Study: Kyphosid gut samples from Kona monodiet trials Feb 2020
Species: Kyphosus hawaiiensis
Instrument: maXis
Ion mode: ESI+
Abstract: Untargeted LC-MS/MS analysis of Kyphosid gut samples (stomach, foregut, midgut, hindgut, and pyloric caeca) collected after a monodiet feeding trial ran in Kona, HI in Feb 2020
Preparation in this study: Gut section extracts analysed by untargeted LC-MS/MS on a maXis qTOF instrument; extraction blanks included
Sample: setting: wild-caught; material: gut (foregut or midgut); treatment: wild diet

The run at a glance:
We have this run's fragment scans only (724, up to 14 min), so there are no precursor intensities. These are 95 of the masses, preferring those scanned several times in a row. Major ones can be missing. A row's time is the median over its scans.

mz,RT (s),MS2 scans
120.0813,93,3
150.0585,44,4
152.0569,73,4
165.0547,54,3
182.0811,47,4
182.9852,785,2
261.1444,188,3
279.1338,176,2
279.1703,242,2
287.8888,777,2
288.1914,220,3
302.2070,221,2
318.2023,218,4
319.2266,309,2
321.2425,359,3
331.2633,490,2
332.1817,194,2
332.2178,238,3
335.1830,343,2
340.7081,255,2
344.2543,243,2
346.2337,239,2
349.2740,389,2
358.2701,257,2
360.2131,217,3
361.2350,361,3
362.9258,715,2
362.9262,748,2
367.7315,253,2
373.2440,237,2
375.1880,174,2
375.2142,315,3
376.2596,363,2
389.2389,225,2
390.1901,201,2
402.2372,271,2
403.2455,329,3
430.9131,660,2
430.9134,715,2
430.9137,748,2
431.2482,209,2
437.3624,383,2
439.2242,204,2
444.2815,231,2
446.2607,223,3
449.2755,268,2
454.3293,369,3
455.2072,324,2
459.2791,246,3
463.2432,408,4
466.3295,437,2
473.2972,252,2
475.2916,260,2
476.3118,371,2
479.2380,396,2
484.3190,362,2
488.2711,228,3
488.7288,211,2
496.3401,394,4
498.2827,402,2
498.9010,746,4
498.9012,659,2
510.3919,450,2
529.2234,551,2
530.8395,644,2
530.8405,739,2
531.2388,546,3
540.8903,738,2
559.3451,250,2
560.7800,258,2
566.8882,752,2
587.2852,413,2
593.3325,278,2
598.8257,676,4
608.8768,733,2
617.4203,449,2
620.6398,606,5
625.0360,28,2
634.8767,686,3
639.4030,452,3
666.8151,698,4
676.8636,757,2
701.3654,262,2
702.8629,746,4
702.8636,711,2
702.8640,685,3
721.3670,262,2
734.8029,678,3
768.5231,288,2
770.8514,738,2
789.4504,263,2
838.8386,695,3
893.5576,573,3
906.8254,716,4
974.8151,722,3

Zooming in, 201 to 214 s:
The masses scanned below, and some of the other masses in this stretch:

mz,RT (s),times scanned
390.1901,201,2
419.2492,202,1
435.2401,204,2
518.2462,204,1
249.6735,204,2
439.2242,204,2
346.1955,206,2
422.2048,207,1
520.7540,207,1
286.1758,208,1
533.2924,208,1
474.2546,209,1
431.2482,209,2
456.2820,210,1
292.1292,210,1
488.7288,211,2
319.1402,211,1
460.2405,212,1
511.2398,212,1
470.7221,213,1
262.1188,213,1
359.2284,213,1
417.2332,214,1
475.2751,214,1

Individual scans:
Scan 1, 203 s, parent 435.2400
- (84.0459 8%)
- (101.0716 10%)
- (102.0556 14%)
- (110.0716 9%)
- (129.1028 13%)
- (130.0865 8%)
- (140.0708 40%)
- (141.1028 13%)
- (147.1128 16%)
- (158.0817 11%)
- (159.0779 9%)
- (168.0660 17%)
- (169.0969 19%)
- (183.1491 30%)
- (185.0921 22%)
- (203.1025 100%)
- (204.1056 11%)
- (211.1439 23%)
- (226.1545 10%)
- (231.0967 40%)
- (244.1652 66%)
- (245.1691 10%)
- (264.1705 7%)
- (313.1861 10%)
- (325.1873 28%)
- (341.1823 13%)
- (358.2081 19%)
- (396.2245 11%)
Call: Likely magnesium adduct ion: MgC15H38N3O8Na+.

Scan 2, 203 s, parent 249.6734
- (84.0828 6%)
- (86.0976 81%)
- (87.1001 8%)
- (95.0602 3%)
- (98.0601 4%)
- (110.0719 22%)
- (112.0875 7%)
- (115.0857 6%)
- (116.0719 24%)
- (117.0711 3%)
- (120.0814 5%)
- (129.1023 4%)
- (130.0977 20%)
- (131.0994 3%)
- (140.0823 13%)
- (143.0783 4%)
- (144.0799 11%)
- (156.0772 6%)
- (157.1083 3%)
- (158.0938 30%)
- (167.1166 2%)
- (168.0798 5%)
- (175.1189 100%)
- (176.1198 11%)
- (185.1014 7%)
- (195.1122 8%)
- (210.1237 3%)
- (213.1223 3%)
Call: No annotation.

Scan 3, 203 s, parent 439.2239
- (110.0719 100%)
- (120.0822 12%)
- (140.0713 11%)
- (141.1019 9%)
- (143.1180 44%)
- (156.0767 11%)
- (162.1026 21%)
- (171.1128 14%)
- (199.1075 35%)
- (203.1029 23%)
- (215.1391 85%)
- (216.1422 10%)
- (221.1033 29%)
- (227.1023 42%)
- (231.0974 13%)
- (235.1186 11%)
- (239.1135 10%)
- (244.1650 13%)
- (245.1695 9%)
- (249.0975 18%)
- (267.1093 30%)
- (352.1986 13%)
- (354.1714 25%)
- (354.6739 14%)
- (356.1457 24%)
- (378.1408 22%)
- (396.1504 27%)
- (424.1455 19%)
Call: Low-mass fragments fit 162.1026 C9H12N3+, 156.0767 C6H10N3O2+, 143.1180 C7H15N2O+, 140.0713 C7H10NO2+, 110.0719 C5H8N3+.

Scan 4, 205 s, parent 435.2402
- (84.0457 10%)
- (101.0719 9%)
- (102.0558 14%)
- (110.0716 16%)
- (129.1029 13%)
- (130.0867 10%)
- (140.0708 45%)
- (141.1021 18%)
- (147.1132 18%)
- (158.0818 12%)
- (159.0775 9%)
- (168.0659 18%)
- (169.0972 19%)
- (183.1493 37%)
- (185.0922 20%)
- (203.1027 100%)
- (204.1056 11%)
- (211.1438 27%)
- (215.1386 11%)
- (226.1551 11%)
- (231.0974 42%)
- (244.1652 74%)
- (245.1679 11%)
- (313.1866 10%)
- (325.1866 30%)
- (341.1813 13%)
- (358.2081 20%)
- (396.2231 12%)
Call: Likely magnesium adduct ion: MgC15H38N3O8Na+.

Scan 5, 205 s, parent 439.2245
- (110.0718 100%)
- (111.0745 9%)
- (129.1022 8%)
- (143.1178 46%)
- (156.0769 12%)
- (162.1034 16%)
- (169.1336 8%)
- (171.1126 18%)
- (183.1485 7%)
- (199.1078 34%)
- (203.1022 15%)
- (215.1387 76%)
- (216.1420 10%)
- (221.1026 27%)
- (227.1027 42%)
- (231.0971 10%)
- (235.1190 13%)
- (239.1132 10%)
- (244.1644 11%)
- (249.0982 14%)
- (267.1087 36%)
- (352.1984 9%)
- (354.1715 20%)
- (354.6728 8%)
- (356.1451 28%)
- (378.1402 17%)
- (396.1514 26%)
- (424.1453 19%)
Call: Low-mass fragments fit 169.1336 C9H17N2O+, 162.1034 C9H12N3+, 156.0769 C6H10N3O2+, 143.1178 C7H15N2O+, 110.0718 C5H8N3+.

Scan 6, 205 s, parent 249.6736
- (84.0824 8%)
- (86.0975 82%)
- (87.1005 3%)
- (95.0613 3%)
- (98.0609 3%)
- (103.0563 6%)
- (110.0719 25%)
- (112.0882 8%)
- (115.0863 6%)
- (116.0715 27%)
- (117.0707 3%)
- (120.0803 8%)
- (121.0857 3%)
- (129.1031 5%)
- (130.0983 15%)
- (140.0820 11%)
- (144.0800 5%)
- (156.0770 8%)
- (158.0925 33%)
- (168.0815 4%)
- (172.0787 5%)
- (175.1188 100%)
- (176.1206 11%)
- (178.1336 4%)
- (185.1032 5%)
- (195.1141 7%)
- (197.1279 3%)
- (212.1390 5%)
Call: Unassigned.

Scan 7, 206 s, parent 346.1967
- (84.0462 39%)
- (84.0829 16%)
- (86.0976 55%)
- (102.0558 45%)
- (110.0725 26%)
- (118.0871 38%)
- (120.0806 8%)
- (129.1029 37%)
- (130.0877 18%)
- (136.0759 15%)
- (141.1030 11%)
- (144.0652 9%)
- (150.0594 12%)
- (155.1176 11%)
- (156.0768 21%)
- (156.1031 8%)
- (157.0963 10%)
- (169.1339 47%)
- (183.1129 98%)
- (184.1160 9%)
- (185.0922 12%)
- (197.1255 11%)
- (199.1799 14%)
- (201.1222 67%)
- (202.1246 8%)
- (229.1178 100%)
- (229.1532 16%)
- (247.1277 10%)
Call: Assigned ions: 183.1129 C9H15N2O2+, 169.1339 C9H17N2O+, 102.0558 C4H8NO2+, 86.0976 C5H12N+. Ion formula C15H28N3O6+; adduct and structure open.

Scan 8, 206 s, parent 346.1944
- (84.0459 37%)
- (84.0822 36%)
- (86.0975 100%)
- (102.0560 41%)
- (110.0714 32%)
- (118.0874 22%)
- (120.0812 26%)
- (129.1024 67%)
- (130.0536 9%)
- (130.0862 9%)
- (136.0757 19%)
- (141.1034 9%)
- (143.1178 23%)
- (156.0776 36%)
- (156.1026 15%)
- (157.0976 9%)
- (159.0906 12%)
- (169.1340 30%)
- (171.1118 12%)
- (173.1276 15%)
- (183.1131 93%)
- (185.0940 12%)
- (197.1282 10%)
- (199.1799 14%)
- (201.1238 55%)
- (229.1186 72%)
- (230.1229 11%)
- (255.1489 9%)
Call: Low-mass fragments fit 169.1340 C9H17N2O+, 136.0757 C8H10NO+, 129.1024 C6H13N2O+, 120.0812 C8H10N+, 110.0714 C5H8N3+.

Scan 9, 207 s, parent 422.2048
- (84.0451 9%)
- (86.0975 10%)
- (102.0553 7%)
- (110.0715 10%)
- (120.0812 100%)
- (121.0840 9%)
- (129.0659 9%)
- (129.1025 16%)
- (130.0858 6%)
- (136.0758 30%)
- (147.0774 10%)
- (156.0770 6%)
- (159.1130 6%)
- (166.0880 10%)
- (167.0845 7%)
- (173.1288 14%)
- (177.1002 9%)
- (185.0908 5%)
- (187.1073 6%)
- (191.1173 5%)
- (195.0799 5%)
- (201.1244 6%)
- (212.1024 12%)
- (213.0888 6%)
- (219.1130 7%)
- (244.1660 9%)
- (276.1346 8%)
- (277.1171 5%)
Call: Low-mass fragments fit 173.1288 C8H17N2O2+, 136.0758 C8H10NO+, 129.1025 C6H13N2O+, 120.0812 C8H10N+, 110.0715 C5H8N3+.

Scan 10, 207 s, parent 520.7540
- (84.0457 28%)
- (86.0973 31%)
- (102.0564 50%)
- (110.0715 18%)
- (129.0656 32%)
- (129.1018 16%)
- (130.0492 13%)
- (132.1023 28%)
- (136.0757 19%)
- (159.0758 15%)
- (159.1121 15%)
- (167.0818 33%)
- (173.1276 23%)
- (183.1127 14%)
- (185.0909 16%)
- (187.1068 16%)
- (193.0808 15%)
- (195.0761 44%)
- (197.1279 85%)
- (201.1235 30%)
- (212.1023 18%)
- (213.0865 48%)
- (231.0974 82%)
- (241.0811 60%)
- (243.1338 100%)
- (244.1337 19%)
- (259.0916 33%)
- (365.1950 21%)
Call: Low-mass fragments fit 167.0818 C8H11N2O2+, 136.0757 C8H10NO+, 132.1023 C6H14NO2+, 110.0715 C5H8N3+.

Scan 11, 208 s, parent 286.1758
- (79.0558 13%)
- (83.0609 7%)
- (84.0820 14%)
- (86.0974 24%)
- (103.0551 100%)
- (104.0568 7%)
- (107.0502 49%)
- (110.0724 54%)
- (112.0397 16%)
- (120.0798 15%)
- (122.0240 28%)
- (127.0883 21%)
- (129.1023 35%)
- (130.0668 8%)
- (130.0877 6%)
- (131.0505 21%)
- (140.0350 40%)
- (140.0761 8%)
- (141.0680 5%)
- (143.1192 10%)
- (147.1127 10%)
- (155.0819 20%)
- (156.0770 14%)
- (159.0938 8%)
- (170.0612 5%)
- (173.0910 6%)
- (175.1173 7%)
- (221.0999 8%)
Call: Ion C13H24N3O4+, likely [M+H]+ of C13H23N3O4; structure open. A better scan would help confirm this.
Candidates for C13H23N3O4 [M+H]+, with the chance of each: Gly-Pro-Ile, CCC(C)C(NC(=O)C1CCCN1C(=O)CN)C(=O)O 12%; Gly-Pro-Leu, CC(C)CC(NC(=O)C1CCCN1C(=O)CN)C(=O)O 10%; none of these 78%

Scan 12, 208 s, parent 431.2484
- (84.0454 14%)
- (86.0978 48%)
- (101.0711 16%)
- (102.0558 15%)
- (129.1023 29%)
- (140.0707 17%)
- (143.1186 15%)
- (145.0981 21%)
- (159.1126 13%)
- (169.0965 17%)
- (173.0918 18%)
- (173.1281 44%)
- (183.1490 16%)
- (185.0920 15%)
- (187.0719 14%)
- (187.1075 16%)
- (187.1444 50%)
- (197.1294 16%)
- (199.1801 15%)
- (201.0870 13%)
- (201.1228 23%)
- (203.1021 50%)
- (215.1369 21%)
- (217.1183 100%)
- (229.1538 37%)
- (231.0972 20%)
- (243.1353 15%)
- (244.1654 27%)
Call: Low-mass fragments fit 145.0981 C6H13N2O2+, 143.1186 C7H15N2O+, 140.0707 C7H10NO2+, 129.1023 C6H13N2O+, 101.0711 C4H9N2O+.

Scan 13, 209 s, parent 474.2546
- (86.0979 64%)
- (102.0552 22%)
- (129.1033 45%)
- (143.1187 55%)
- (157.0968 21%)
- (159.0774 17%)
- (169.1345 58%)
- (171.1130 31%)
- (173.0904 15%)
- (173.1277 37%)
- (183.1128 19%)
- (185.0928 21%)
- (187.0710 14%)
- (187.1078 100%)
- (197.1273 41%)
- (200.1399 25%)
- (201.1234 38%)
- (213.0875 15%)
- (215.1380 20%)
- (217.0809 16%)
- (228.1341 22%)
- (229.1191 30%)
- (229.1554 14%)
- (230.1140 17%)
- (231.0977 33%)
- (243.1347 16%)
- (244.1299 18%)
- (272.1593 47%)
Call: Ion formula probably C20H36N5O8+. A better scan would help confirm this.

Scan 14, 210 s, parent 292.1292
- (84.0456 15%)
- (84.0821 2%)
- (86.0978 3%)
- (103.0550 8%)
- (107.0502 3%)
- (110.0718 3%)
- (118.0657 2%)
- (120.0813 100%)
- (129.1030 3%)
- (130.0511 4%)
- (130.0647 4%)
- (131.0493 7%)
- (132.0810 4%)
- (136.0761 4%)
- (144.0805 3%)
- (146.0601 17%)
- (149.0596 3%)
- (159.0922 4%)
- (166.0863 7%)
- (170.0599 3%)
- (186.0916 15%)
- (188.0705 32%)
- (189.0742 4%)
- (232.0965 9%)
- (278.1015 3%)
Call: Ion formula probably C14H18N3O4+. A better scan would help confirm this.

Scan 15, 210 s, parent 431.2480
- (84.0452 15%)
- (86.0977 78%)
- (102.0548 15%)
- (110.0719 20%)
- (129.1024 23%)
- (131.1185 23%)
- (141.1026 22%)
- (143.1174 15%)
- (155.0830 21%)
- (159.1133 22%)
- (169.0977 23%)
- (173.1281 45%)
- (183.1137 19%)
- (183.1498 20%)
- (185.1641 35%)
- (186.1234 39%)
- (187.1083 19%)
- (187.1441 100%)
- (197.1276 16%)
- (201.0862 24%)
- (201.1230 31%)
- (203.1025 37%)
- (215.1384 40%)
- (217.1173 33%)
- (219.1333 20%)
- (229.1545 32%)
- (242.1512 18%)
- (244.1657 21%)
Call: Low-mass fragments fit 169.0977 C8H13N2O2+, 159.1133 C7H15N2O2+, 141.1026 C7H13N2O+, 131.1185 C6H15N2O+, 129.1024 C6H13N2O+.

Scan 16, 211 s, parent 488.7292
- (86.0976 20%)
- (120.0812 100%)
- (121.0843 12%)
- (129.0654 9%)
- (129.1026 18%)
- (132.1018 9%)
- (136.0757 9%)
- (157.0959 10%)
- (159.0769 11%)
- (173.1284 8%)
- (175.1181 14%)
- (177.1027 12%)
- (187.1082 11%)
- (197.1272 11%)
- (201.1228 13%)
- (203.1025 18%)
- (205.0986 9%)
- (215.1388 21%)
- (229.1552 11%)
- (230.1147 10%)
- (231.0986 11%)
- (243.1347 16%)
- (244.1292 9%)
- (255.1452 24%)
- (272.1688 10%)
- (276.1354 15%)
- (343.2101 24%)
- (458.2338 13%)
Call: Low-mass fragments fit 159.0769 C6H11N2O3+, 136.0757 C8H10NO+, 132.1018 C6H14NO2+, 129.1026 C6H13N2O+, 120.0812 C8H10N+.

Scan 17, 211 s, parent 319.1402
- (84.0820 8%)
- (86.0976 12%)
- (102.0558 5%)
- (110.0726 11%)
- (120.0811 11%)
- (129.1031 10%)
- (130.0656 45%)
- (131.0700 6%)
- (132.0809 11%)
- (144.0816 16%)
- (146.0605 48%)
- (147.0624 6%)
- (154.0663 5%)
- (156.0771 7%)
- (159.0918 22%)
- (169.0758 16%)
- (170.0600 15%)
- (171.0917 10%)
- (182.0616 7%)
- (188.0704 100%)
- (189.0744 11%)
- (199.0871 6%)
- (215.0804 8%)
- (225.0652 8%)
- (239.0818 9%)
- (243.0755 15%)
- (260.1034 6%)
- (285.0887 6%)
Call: Fragment formulas: 188.0704 C11H10NO2+, 146.0605 C9H8NO+. Likely Asn-Trp, NC(=O)CC(N)C(=O)NC(Cc1c[nH]c2ccccc12)C(=O)O or a close isomer (C15H18N4O4, [M+H]+). Likely class: Carboxylic acids and derivatives.

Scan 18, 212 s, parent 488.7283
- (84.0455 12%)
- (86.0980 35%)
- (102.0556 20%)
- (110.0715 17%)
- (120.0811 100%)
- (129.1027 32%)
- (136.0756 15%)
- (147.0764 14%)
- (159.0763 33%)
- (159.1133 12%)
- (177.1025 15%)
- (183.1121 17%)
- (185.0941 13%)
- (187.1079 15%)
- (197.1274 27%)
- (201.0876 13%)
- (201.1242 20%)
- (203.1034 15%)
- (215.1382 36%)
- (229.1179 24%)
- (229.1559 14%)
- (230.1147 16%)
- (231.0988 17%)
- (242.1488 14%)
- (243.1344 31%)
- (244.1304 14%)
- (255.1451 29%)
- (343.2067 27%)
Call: Low-mass fragments fit 147.0764 C5H11N2O3+, 129.1027 C6H13N2O+, 120.0811 C8H10N+, 110.0715 C5H8N3+, 102.0556 C4H8NO2+.

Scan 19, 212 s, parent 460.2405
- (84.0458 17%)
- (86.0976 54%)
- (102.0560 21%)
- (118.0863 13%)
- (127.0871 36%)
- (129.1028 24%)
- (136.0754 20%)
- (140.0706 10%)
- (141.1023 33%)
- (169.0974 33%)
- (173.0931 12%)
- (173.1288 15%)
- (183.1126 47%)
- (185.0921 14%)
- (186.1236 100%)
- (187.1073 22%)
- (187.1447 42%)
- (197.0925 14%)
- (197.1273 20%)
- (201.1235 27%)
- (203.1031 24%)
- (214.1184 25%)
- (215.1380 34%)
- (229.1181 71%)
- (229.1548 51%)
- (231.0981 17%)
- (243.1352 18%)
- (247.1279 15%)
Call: Ion formula probably C19H34N5O8+. This spectrum alone may not be enough to confirm it.

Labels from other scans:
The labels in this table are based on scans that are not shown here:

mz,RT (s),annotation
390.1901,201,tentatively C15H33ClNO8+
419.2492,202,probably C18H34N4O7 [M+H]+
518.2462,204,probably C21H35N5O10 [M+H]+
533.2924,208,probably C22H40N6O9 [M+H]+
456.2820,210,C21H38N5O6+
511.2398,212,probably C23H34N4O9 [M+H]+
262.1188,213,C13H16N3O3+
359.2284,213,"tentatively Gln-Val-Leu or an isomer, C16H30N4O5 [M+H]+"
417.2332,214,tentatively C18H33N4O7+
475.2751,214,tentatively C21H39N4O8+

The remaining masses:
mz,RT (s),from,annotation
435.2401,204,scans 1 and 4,probably a magnesium adduct ion
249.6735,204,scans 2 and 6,no label
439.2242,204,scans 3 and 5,no label
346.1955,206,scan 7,C15H28N3O6+
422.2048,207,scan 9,no label
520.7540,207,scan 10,no label
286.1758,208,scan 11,probably C13H23N3O4 [M+H]+
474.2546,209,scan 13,tentatively C20H36N5O8+
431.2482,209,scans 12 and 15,no label
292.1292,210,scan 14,tentatively C14H18N3O4+
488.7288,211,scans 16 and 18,no label
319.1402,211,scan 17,"likely Asn-Trp or an isomer, C15H18N4O4 [M+H]+"
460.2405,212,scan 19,tentatively C19H34N5O8+
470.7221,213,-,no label